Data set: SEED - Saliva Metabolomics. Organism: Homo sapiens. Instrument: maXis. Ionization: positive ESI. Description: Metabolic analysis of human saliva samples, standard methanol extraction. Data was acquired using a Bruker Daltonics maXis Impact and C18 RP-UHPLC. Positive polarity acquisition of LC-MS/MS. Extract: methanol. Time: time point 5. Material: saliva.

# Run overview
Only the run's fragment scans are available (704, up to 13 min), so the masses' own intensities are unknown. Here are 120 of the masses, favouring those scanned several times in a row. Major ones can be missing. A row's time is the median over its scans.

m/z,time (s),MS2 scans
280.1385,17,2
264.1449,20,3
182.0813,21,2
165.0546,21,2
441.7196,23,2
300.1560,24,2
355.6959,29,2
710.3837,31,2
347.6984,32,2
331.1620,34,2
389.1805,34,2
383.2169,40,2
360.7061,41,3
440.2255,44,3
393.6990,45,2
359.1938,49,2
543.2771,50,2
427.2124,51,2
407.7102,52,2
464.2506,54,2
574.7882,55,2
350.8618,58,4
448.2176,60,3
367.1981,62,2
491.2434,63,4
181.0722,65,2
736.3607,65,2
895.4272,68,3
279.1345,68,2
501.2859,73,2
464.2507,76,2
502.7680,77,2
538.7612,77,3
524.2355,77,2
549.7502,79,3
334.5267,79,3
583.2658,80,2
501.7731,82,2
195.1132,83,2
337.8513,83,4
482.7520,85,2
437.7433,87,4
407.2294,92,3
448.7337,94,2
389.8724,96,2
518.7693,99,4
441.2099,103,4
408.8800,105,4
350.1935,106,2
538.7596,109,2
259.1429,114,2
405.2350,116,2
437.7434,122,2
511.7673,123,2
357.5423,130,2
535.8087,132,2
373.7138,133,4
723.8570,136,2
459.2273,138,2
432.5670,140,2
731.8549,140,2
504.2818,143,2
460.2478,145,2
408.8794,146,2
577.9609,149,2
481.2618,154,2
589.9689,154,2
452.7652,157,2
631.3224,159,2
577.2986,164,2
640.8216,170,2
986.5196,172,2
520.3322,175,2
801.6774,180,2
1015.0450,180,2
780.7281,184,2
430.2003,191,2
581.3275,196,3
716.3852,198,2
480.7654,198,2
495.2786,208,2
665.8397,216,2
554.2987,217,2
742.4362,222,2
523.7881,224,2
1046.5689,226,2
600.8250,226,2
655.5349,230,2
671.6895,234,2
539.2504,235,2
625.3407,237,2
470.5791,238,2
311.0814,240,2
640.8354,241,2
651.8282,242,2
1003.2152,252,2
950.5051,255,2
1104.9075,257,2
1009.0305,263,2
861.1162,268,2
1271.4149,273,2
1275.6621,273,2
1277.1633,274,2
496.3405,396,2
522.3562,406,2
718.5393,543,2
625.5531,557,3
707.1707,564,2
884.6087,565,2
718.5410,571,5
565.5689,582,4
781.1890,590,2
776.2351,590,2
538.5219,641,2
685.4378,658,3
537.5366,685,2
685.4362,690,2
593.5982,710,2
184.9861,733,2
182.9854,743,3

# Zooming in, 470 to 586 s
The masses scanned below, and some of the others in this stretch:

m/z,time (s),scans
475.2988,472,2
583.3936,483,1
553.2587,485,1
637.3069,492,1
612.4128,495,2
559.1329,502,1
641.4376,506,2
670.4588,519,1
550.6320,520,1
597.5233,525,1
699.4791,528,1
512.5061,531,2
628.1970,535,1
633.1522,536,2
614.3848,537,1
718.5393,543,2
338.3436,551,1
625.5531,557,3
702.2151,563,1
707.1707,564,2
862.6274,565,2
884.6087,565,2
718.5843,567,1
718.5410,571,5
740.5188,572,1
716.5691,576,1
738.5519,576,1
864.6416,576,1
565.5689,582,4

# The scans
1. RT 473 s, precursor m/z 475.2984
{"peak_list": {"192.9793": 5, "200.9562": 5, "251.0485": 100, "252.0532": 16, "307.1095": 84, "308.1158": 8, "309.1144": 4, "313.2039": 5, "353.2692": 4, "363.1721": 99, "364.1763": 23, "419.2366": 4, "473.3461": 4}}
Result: Ion C28H44O4P+, likely [M+H]+ of C28H43O4P; structure open. Likely class: Organic phosphoric acids and derivatives.
Peaks: 307.1095: C16H20O4P+ (C12H24 lost) | 363.1721: C20H28O4P+ (C8H16 lost) | 419.2366: C24H36O4P+ (C4H8 lost)

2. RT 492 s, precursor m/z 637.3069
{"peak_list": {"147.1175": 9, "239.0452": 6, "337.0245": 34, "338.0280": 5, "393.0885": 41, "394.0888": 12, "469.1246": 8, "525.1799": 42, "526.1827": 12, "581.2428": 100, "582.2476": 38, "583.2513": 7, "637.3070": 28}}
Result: Ion formula probably C33H51O8P2+.
Candidates for C33H50O8P2 [M+H]+, with the chance of each: CC(C)(C)c1ccc(OP2(=O)OCC3(CO2)COP(=O)(Oc2ccc(C(C)(C)C)cc2C(C)(C)C)OC3)c(C(C)(C)C)c1 47% | none of these 53%
Peaks: 147.1175: C11H15+ | 393.0885: C15H23O8P2+ | 525.1799: C25H35O8P2+ (C8H16 lost) | 581.2428: C29H43O8P2+ (C4H8 lost) | 637.3070: C33H51O8P2+ (precursor)

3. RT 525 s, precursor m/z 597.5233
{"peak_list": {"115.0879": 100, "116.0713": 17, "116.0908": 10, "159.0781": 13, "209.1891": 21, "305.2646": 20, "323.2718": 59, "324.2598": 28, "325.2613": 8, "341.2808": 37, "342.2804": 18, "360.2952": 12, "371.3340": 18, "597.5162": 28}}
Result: Ion formula C35H69N2O5+; adduct and structure open. This scan alone may not settle the call.

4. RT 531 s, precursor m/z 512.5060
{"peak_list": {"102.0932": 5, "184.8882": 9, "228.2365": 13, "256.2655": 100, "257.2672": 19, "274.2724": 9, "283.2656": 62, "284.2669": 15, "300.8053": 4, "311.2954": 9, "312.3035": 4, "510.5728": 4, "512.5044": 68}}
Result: Ion formula C32H66NO3+; adduct and structure open. This scan alone may not settle the call.

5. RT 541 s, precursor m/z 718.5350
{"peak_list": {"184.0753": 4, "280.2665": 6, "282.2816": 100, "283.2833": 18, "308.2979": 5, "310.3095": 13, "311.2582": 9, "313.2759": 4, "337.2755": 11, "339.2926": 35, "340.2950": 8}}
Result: Ion formula probably C39H77NO8P+. This scan alone may not settle the call.

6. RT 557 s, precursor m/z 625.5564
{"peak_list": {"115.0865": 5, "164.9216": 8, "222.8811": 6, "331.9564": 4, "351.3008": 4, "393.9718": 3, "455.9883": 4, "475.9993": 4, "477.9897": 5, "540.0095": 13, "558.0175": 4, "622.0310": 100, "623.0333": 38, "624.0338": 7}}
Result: Ion formula C37H73N2O5+; adduct and structure open. Much of the strong signal is not assigned to this ion.

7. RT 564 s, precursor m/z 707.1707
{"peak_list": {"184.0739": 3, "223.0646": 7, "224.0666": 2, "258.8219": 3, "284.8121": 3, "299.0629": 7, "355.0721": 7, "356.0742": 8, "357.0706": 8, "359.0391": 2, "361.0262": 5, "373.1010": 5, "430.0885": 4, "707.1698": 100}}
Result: Reads as siloxane background ion.

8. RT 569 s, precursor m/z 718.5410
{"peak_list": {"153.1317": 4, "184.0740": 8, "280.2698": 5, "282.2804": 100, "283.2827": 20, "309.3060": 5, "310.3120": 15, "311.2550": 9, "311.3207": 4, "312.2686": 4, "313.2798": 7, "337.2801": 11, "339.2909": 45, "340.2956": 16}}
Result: Ion formula probably C39H77NO8P+. Likely class: Glycerophospholipids.
Peaks: 184.0740: C5H15NO4P+ | 282.2804: C18H36NO+ | 310.3120: C20H40NO+ | 312.2686: C22H34N+ | 339.2909: C21H39O3+

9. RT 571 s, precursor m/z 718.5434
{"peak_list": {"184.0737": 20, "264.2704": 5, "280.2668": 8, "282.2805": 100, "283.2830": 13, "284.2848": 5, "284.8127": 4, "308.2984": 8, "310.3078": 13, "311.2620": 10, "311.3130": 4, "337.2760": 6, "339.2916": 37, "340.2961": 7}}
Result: A weak lead: HexCer 33:1;O4, C39H75NO10, [M+H]+.
Peaks: 264.2704: C18H34N+ | 282.2805: C18H36NO+

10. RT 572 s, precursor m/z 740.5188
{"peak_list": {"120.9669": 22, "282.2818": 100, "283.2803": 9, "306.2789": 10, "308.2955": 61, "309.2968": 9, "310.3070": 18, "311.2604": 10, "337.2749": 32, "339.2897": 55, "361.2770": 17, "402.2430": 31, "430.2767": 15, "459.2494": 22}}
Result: Appears at about the same time as scan 9, and the two masses fit one molecule, C39H75NO10, as [M+H]+ there and [M+Na]+ here. From this scan alone: Ion C39H76NNaO8P+, likely [M+Na]+ of C39H76NO8P; structure open. Likely class: Glycerophospholipids. This ion alone may not settle the call.
Peaks: 308.2955: C20H38NO+ | 337.2749: C21H37O3+ | 339.2897: C21H39O3+ | 361.2770: C26H35N+•

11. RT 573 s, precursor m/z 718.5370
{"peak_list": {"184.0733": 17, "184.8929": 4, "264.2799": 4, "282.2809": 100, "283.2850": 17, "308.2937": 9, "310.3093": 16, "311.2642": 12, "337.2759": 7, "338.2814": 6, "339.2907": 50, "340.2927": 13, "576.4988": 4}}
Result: Ion C39H77NO8P+, likely [M+H]+ of C39H76NO8P; structure open. Likely class: Glycerophospholipids.
Candidates for C39H76NO8P [M+H]+, with the chance of each: CCCCCCCCC=CCCCCCCCC(=O)OCC(O)COP(=O)(O)OCCNC(=O)CCCCCCCCCCCCCCC 23% | none of these 77%
Peaks: 184.0733: C5H15NO4P+ | 282.2809: C18H36NO+ | 308.2937: C20H38NO+ | 310.3093: C20H40NO+ | 338.2814: C17H41NO3P+ | 339.2907: C21H39O3+

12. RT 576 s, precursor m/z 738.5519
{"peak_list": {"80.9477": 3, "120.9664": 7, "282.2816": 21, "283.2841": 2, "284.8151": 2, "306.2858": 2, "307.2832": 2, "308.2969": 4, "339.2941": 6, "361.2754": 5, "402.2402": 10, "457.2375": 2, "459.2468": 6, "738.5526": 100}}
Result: Ion formula C40H77NNaO9+; adduct and structure open. This ion alone may not settle the call.

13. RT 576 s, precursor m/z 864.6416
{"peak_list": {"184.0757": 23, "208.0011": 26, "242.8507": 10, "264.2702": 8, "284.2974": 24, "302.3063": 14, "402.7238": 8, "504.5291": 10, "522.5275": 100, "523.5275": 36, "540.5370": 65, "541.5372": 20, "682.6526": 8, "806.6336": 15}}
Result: A weak lead: Hex2Cer 34:0;O2, C46H89NO13, [M+H]+.
Peaks: 184.0757: C12H10NO+ | 264.2702: C18H34N+ | 302.3063: C18H40NO2+ | 522.5275: C34H68NO2+ | 540.5370: C34H70NO3+ | 806.6336: C44H88NO11+ (C2H2O2 lost)

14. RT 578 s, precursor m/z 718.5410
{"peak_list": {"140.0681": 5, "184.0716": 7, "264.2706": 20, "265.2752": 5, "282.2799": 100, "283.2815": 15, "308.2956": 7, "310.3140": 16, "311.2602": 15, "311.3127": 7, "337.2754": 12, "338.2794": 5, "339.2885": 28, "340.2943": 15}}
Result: Ion formula probably C39H77NO8P+. Likely class: Glycerophospholipids.
Peaks: 282.2799: C18H36NO+ | 308.2956: C20H38NO+ | 337.2754: C21H37O3+ | 339.2885: C21H39O3+

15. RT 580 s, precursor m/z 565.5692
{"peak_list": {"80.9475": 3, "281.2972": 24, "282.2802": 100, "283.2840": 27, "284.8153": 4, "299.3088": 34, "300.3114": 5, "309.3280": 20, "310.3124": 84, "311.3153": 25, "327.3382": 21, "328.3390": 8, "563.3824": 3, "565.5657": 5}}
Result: Ion formula probably C36H73N2O2+. The call may need more than this one scan.
Candidates for C36H72N2O2 [M+H]+, with the chance of each: N-[2-(hexadecanoylamino)ethyl]octadecanamide, CCCCCCCCCCCCCCCCCC(=O)NCCNC(=O)CCCCCCCCCCCCCCC 10% | CCCCCCCCCCCCCCCC(=O)NCCN(CC)C(=O)CCCCCCCCCCCCCCC (in silico) 4% | none of these 86%
Peaks: 282.2802: C18H36NO+ | 309.3280: C20H41N2+ | 310.3124: C20H40NO+ | 327.3382: C20H43N2O+ | 565.5657: C36H73N2O2+ (precursor)

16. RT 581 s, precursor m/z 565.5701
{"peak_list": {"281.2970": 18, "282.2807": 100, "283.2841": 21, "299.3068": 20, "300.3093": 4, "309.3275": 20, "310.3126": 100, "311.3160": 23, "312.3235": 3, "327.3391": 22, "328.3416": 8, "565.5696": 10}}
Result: [M+H]+ of C36H72N2O2; probably N-[2-(hexadecanoylamino)ethyl]octadecanamide, CCCCCCCCCCCCCCCCCC(=O)NCCNC(=O)CCCCCCCCCCCCCCC or a near isomer. Likely class: Fatty Acyls.
Peaks: 281.2970: C18H37N2+ | 282.2807: C18H36NO+ | 299.3068: C18H39N2O+ | 309.3275: C20H41N2+ | 310.3126: C20H40NO+ | 327.3391: C20H43N2O+ | 565.5696: C36H73N2O2+ (precursor)

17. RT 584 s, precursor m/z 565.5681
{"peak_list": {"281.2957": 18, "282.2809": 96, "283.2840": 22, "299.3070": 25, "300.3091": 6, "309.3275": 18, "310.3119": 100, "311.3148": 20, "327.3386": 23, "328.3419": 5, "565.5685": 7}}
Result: [M+H]+ of C36H72N2O2; probably N-[2-(hexadecanoylamino)ethyl]octadecanamide, CCCCCCCCCCCCCCCCCC(=O)NCCNC(=O)CCCCCCCCCCCCCCC or a near isomer. Likely class: Fatty Acyls.
Peaks: 281.2957: C18H37N2+ | 282.2809: C18H36NO+ | 299.3070: C18H39N2O+ | 309.3275: C20H41N2+ | 310.3119: C20H40NO+ | 327.3386: C20H43N2O+ | 565.5685: C36H73N2O2+ (precursor)

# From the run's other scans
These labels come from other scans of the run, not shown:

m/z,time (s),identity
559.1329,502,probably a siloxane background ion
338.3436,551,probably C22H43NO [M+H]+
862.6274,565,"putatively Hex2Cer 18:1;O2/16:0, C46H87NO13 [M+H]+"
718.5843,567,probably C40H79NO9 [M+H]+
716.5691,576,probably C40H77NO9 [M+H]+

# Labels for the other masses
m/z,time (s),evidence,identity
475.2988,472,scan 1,probably C28H43O4P [M+H]+
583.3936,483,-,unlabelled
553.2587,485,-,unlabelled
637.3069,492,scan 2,tentatively C33H51O8P2+
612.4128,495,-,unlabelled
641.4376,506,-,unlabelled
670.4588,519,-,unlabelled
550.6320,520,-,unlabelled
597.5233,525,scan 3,probably C35H69N2O5+
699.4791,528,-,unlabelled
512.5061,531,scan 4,probably C32H66NO3+
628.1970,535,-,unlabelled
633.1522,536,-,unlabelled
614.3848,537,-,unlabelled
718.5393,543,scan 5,tentatively C39H77NO8P+
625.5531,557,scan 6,probably C37H73N2O5+ (the spectrum may be mixed)
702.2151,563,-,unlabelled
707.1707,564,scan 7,probably a siloxane background ion
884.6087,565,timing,probably [M+Na]+ of the molecule that gives 862.6274 (putatively Hex2Cer 18:1;O2/16:0)
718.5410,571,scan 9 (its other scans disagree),"tentatively HexCer 33:1;O4, C39H75NO10 [M+H]+"
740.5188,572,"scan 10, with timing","probably C39H76NO8P [M+Na]+, though it may just be [M+Na]+ of the molecule that gives 718.5410 (tentatively HexCer 33:1;O4)"
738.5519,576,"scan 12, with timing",probably [M+Na]+ of the molecule that gives 716.5691 (C40H77NO9)
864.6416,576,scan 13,"tentatively Hex2Cer 34:0;O2, C46H89NO13 [M+H]+"
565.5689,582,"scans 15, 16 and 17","likely N-[2-(hexadecanoylamino)ethyl]octadecanamide or an isomer, C36H72N2O2 [M+H]+, usually a lab contaminant"

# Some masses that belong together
- At 565 s, 2 masses probably come from one molecule, putatively Hex2Cer 18:1;O2/16:0 (C46H87NO13): 862.6274 [M+H]+ and 884.6087 [M+Na]+.
- At 576 s, 2 masses probably come from one molecule, C40H77NO9: 716.5691 [M+H]+ and 738.5519 [M+Na]+.